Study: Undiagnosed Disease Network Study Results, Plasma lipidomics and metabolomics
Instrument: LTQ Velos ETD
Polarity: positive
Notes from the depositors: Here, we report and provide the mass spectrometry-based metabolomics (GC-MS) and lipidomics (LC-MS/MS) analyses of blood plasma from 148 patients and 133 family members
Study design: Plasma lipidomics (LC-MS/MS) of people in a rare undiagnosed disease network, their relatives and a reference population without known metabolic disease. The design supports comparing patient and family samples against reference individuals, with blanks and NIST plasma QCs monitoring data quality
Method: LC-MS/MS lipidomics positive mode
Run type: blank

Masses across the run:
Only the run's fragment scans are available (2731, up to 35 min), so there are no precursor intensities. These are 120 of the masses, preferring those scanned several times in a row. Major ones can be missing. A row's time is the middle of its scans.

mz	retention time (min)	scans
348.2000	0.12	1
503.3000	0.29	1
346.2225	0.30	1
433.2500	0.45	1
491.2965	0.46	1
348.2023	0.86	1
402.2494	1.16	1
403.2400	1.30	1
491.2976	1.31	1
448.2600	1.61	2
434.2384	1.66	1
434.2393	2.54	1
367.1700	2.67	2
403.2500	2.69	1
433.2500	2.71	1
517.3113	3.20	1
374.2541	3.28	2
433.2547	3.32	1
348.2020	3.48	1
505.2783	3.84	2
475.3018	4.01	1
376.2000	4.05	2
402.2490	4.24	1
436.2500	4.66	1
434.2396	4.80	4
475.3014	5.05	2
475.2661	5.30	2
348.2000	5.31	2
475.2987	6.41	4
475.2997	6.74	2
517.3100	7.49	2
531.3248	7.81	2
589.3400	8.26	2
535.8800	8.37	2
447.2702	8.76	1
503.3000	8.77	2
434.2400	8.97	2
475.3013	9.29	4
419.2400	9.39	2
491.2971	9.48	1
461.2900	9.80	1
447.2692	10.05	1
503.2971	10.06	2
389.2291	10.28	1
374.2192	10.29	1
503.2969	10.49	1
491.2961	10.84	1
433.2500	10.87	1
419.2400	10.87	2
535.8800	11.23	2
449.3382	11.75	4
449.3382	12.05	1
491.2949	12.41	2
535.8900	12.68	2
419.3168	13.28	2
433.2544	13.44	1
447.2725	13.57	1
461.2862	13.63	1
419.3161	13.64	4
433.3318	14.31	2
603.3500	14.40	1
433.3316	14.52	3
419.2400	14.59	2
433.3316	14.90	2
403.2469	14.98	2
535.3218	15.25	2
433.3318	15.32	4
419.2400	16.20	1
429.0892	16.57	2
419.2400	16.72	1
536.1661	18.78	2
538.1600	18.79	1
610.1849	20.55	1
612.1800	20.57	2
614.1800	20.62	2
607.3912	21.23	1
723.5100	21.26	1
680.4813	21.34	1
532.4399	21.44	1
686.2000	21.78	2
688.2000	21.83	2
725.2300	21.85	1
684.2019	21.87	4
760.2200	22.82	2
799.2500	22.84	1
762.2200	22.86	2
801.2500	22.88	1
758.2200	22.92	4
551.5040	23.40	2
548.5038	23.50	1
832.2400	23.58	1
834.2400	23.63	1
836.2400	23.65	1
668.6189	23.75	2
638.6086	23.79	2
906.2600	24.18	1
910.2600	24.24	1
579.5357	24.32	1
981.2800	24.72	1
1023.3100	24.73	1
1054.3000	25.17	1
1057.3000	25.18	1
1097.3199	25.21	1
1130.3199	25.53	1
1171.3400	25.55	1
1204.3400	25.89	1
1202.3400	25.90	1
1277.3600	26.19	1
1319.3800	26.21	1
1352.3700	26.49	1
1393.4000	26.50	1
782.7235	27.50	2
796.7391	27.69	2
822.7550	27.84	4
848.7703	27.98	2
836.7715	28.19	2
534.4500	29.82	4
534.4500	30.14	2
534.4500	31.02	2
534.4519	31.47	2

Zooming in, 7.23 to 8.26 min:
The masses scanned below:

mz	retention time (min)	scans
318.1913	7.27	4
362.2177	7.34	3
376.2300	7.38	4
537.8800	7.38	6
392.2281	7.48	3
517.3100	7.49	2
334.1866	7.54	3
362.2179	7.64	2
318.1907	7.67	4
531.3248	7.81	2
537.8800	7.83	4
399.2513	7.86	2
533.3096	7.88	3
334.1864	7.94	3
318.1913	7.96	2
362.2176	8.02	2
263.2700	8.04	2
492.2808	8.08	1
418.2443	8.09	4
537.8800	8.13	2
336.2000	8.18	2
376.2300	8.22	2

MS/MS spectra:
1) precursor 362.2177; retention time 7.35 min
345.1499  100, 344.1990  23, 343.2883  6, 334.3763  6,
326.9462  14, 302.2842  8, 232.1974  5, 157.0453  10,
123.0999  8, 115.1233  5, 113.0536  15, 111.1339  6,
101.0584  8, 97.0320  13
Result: Ion formula C17H32NO7+; adduct and structure open. This scan alone may not settle the call.

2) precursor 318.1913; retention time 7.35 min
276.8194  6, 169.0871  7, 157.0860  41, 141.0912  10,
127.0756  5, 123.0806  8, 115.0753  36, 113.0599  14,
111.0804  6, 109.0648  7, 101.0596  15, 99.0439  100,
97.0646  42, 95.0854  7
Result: C15H28NO6+; most likely C15H24O6 as [M+NH4]+. No structure assigned.
Candidates for C15H24O6 [M+NH4]+, with the chance of each:
- CC=COC1C(C2COC(C)(C)O2)OC2OC(C)(C)OC21 11%
- not listed 89%
Peak formulas, by exact mass:
- 157.0860 C8H13O3+
- 141.0912 C8H13O2+
- 127.0756 C7H11O2+
- 123.0806 C8H11O+
- 115.0753 C6H11O2+
- 113.0599 C6H9O2+
- 111.0804 C7H11O+
- 109.0648 C7H9O+
- 101.0596 C5H9O2+
- 99.0439 C5H7O2+
- 97.0646 C6H9O+
- 95.0854 C7H11+

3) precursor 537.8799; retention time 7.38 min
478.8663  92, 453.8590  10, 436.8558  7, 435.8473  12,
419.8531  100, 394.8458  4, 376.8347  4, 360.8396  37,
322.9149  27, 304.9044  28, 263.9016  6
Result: Reads as inorganic or metal-containing ion.

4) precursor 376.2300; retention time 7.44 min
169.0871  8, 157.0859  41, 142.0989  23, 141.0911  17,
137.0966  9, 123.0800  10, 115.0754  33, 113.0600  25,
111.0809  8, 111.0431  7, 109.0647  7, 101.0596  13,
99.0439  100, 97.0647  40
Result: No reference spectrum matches. Ranked ion formulas (unconfirmed): C16H35NNaO7+ 0.66. If right, neutral C16H35NO7, [M+Na]+. If C16H35NNaO7+: fragments: 157.0859 C8H13O3+, 141.0911 C8H13O2+, 137.0966 C9H13O+, 123.0800 C8H11O+, 115.0754 C6H11O2+, 113.0600 C6H9O2+, 111.0809 C7H11O+, 111.0431 C6H7O2+, 109.0647 C7H9O+, 101.0596 C5H9O2+, 99.0439 C5H7O2+, 97.0647 C6H9O+.

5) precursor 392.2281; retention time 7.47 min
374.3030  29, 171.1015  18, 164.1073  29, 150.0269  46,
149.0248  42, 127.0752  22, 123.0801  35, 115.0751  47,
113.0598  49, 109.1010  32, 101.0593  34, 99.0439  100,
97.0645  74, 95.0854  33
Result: Ion formula probably C18H34NO8+. This scan alone may not settle the call.
Peak formulas, by exact mass:
- 171.1015 C9H15O3+
- 164.1073 C10H14NO+
- 127.0752 C7H11O2+
- 123.0801 C8H11O+
- 115.0751 C6H11O2+
- 113.0598 C6H9O2+
- 109.1010 C8H13+
- 101.0593 C5H9O2+
- 99.0439 C5H7O2+
- 97.0645 C6H9O+
- 95.0854 C7H11+

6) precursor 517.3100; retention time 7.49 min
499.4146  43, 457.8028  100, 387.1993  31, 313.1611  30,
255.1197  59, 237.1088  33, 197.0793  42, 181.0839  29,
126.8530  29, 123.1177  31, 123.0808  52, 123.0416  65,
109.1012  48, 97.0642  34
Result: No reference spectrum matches. No confident formula. Fragments with one fitting formula: 123.0808 C8H11O+, 109.1012 C8H13+.

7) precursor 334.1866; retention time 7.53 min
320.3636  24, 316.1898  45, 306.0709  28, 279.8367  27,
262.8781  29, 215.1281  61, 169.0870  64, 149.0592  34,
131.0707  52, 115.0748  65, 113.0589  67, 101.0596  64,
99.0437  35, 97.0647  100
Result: Ion formula probably C15H28NO7+. This scan alone may not settle the call.
Peak formulas, by exact mass:
- 215.1281 C11H19O4+
- 169.0870 C9H13O3+
- 149.0592 C9H9O2+
- 131.0707 C6H11O3+
- 115.0748 C6H11O2+
- 113.0589 C6H9O2+
- 101.0596 C5H9O2+
- 99.0437 C5H7O2+
- 97.0647 C6H9O+

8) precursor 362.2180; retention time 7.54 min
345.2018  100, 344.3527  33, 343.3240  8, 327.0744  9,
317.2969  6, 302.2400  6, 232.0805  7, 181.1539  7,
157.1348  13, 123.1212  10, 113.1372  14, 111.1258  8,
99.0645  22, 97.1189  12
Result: Ion formula probably C17H32NO7+. This scan alone may not settle the call.

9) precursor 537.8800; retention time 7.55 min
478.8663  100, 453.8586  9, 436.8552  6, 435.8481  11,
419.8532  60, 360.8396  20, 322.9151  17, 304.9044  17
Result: Reads as inorganic or metal-containing ion.

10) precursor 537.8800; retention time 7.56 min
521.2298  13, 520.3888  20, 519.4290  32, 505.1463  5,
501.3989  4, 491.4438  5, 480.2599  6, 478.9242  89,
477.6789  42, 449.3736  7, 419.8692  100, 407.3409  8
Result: Reads as inorganic or metal-containing ion. This scan alone may not settle the call.

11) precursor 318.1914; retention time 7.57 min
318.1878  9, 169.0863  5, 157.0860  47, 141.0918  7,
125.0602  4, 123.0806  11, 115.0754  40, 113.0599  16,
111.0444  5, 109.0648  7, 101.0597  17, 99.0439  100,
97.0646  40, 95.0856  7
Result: C15H28NO6+; most likely C15H24O6 as [M+NH4]+. No structure assigned.
Candidates for C15H24O6 [M+NH4]+, with the chance of each:
- CC=COC1C(C2COC(C)(C)O2)OC2OC(C)(C)OC21 11%
- not listed 89%
Peak formulas, by exact mass:
- 318.1878 precursor
- 169.0863 C9H13O3+
- 157.0860 C8H13O3+
- 141.0918 C8H13O2+
- 125.0602 C7H9O2+
- 123.0806 C8H11O+
- 115.0754 C6H11O2+
- 113.0599 C6H9O2+
- 111.0444 C6H7O2+
- 109.0648 C7H9O+
- 101.0597 C5H9O2+
- 99.0439 C5H7O2+
- 97.0646 C6H9O+
- 95.0856 C7H11+

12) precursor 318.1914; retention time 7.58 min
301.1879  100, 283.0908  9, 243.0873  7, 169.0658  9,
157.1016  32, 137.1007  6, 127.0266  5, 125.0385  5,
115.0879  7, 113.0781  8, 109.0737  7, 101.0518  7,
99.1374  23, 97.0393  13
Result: Ion formula C15H28NO6+; adduct and structure open. This scan alone may not settle the call.
Peak formulas, by exact mass:
- 169.0658 C12H9O+
- 157.1016 C12H13+

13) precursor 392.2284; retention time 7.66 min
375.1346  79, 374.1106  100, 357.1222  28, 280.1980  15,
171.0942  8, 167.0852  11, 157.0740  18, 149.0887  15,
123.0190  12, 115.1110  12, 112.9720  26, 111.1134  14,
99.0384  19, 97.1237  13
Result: Ion formula probably C18H34NO8+. This scan alone may not settle the call.

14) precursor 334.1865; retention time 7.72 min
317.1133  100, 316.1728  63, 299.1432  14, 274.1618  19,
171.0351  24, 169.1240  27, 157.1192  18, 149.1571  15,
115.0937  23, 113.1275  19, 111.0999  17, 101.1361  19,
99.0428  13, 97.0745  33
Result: Ion formula probably C15H28NO7+. This scan alone may not settle the call.

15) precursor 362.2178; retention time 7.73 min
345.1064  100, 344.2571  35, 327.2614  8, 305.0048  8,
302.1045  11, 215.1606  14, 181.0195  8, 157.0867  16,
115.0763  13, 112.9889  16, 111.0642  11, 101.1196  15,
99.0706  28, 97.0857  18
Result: Ion formula probably C17H32NO7+. This scan alone may not settle the call.

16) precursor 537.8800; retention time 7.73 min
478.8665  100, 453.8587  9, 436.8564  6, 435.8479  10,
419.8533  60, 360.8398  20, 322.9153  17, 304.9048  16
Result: Reads as inorganic or metal-containing ion.

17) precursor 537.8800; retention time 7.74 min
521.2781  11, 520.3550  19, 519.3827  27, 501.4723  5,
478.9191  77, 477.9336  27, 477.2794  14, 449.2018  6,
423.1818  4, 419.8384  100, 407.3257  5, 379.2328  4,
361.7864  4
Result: Reads as inorganic or metal-containing ion. This scan alone may not settle the call.

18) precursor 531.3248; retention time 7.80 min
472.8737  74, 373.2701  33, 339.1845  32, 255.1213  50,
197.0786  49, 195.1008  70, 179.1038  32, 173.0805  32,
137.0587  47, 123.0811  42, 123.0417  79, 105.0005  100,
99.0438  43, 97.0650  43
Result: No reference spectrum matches. No confident formula. Fragments with one fitting formula: 99.0438 C5H7O2+, 97.0650 C6H9O+.

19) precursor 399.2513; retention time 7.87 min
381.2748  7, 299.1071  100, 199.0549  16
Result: Ion formula C18H40O7P+; adduct and structure open. This scan alone may not settle the call. Much of the strong signal is not assigned to this ion.

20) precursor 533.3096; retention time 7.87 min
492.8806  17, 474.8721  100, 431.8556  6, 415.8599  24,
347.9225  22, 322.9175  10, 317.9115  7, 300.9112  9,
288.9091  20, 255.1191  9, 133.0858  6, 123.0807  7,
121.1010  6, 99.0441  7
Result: Ion formula probably C30H45O8+. This scan alone may not settle the call. Much of the strong signal is not assigned to this ion.

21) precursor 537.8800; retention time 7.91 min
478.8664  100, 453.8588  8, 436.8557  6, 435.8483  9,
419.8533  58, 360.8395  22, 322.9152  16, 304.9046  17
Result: Reads as inorganic or metal-containing ion.

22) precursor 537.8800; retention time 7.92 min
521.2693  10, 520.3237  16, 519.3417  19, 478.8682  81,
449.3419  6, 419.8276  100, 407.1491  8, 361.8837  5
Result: Reads as inorganic or metal-containing ion. This scan alone may not settle the call.

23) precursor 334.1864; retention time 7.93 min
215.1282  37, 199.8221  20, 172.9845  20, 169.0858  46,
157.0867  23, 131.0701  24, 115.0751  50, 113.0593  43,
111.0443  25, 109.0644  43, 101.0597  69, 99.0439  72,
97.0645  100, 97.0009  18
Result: C15H28NO7+; most likely C15H24O7 as [M+NH4]+. No structure assigned. This scan alone may not settle the call.
Peak formulas, by exact mass:
- 215.1282 C11H19O4+
- 169.0858 C9H13O3+
- 157.0867 C8H13O3+
- 131.0701 C6H11O3+
- 115.0751 C6H11O2+
- 113.0593 C6H9O2+
- 111.0443 C6H7O2+
- 109.0644 C7H9O+
- 101.0597 C5H9O2+
- 99.0439 C5H7O2+
- 97.0645 C6H9O+

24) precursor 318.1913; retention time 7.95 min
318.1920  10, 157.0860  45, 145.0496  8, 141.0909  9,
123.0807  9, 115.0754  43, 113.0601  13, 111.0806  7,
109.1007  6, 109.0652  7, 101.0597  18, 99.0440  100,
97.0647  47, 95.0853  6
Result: C15H28NO6+; most likely C15H24O6 as [M+NH4]+. No structure assigned.
Candidates for C15H24O6 [M+NH4]+, with the chance of each:
- CC=COC1C(C2COC(C)(C)O2)OC2OC(C)(C)OC21 11%
- not listed 89%
Peak formulas, by exact mass:
- 318.1920 precursor
- 157.0860 C8H13O3+
- 145.0496 C6H9O4+
- 141.0909 C8H13O2+
- 123.0807 C8H11O+
- 115.0754 C6H11O2+
- 113.0601 C6H9O2+
- 111.0806 C7H11O+
- 109.1007 C8H13+
- 109.0652 C7H9O+
- 101.0597 C5H9O2+
- 99.0440 C5H7O2+
- 97.0647 C6H9O+
- 95.0853 C7H11+

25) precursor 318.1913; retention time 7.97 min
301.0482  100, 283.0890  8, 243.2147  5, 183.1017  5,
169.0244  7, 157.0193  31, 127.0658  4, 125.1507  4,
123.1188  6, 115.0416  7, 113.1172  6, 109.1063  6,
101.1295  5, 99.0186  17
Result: Ion formula C15H28NO6+; adduct and structure open. This scan alone may not settle the call. Much of the strong signal is not assigned to this ion.

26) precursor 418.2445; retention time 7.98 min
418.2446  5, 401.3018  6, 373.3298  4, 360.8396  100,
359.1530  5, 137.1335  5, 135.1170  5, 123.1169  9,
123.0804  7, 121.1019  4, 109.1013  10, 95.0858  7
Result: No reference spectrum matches. No confident formula. Fragments with one fitting formula: 123.1169 C9H15+, 123.0804 C8H11O+, 109.1013 C8H13+, 95.0858 C7H11+.

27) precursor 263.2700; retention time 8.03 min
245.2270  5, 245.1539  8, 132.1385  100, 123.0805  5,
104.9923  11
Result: Ion formula probably C14H35N2O2+.
Peak formulas, by exact mass:
- 132.1385 C7H18NO+

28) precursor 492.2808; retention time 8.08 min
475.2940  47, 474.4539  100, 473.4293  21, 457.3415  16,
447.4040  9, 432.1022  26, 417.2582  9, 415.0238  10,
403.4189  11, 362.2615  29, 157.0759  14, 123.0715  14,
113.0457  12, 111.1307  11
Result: Ion formula probably C23H42NO10+. This scan alone may not settle the call.

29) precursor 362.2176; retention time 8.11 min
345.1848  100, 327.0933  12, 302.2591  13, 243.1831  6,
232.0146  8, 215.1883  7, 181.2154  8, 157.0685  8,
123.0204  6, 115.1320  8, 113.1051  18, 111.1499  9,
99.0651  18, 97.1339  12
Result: Ion formula probably C17H32NO7+. This scan alone may not settle the call.

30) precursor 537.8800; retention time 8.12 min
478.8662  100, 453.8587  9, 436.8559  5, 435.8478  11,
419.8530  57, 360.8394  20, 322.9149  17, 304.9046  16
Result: Reads as inorganic or metal-containing ion.

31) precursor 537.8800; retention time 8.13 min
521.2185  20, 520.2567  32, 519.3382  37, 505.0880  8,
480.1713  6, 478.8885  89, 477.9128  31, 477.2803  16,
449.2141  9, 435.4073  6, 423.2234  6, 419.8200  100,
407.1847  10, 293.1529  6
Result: Reads as inorganic or metal-containing ion. This scan alone may not settle the call.

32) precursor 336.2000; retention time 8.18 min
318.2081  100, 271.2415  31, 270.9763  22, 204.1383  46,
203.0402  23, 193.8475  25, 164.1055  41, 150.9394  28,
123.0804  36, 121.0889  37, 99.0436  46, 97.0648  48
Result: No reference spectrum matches. No confident formula. Fragments with one fitting formula: 123.0804 C8H11O+, 99.0436 C5H7O2+, 97.0648 C6H9O+.

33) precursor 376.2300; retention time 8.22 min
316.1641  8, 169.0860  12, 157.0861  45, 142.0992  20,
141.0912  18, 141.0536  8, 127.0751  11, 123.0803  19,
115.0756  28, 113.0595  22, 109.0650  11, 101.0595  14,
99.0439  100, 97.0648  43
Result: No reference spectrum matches. Ranked ion formulas (unconfirmed): C16H35NNaO7+ 0.64. If right, neutral C16H35NO7, [M+Na]+. If C16H35NNaO7+: assigned ions: 169.0860 C9H13O3+, 157.0861 C8H13O3+, 141.0912 C8H13O2+, 127.0751 C7H11O2+, 123.0803 C8H11O+, 115.0756 C6H11O2+, 113.0595 C6H9O2+, 109.0650 C7H9O+, 101.0595 C5H9O2+, 99.0439 C5H7O2+, 97.0648 C6H9O+.

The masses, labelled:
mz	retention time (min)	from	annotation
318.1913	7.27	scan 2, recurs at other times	probably C15H24O6 [M+NH4]+ (perhaps background, or a peak's tail)
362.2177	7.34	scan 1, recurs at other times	probably C17H32NO7+ (perhaps background, or a peak's tail)
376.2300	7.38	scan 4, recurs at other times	unknown (perhaps background, or a peak's tail)
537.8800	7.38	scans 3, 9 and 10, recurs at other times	probably an inorganic or metal-containing ion (perhaps background, or a peak's tail)
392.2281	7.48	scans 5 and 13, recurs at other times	tentatively C18H34NO8+ (perhaps background, or a peak's tail)
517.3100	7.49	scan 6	unknown
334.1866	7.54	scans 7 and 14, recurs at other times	tentatively C15H28NO7+ (perhaps background, or a peak's tail)
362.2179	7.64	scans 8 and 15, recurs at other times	tentatively C17H32NO7+ (perhaps background, or a peak's tail)
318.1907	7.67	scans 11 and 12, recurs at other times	probably C15H24O6 [M+NH4]+ (perhaps background, or a peak's tail)
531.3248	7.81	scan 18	unknown
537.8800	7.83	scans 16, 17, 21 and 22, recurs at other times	probably an inorganic or metal-containing ion (perhaps background, or a peak's tail)
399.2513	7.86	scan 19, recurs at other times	probably C18H40O7P+ (the spectrum may be mixed) (perhaps background, or a peak's tail)
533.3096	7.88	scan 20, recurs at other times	tentatively C30H45O8+ (the spectrum may be mixed) (perhaps background, or a peak's tail)
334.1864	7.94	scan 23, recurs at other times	probably C15H24O7 [M+NH4]+ (perhaps background, or a peak's tail)
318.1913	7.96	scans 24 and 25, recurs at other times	probably C15H24O6 [M+NH4]+ (perhaps background, or a peak's tail)
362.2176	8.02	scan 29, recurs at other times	tentatively C17H32NO7+ (perhaps background, or a peak's tail)
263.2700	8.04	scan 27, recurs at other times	tentatively C14H35N2O2+ (perhaps background, or a peak's tail)
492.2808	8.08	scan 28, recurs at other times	tentatively C23H42NO10+ (perhaps background, or a peak's tail)
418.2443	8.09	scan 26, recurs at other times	unknown (perhaps background, or a peak's tail)
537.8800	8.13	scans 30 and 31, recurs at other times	probably an inorganic or metal-containing ion (perhaps background, or a peak's tail)
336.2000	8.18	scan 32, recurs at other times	unknown (perhaps background, or a peak's tail)
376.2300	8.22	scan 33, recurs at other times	unknown (perhaps background, or a peak's tail)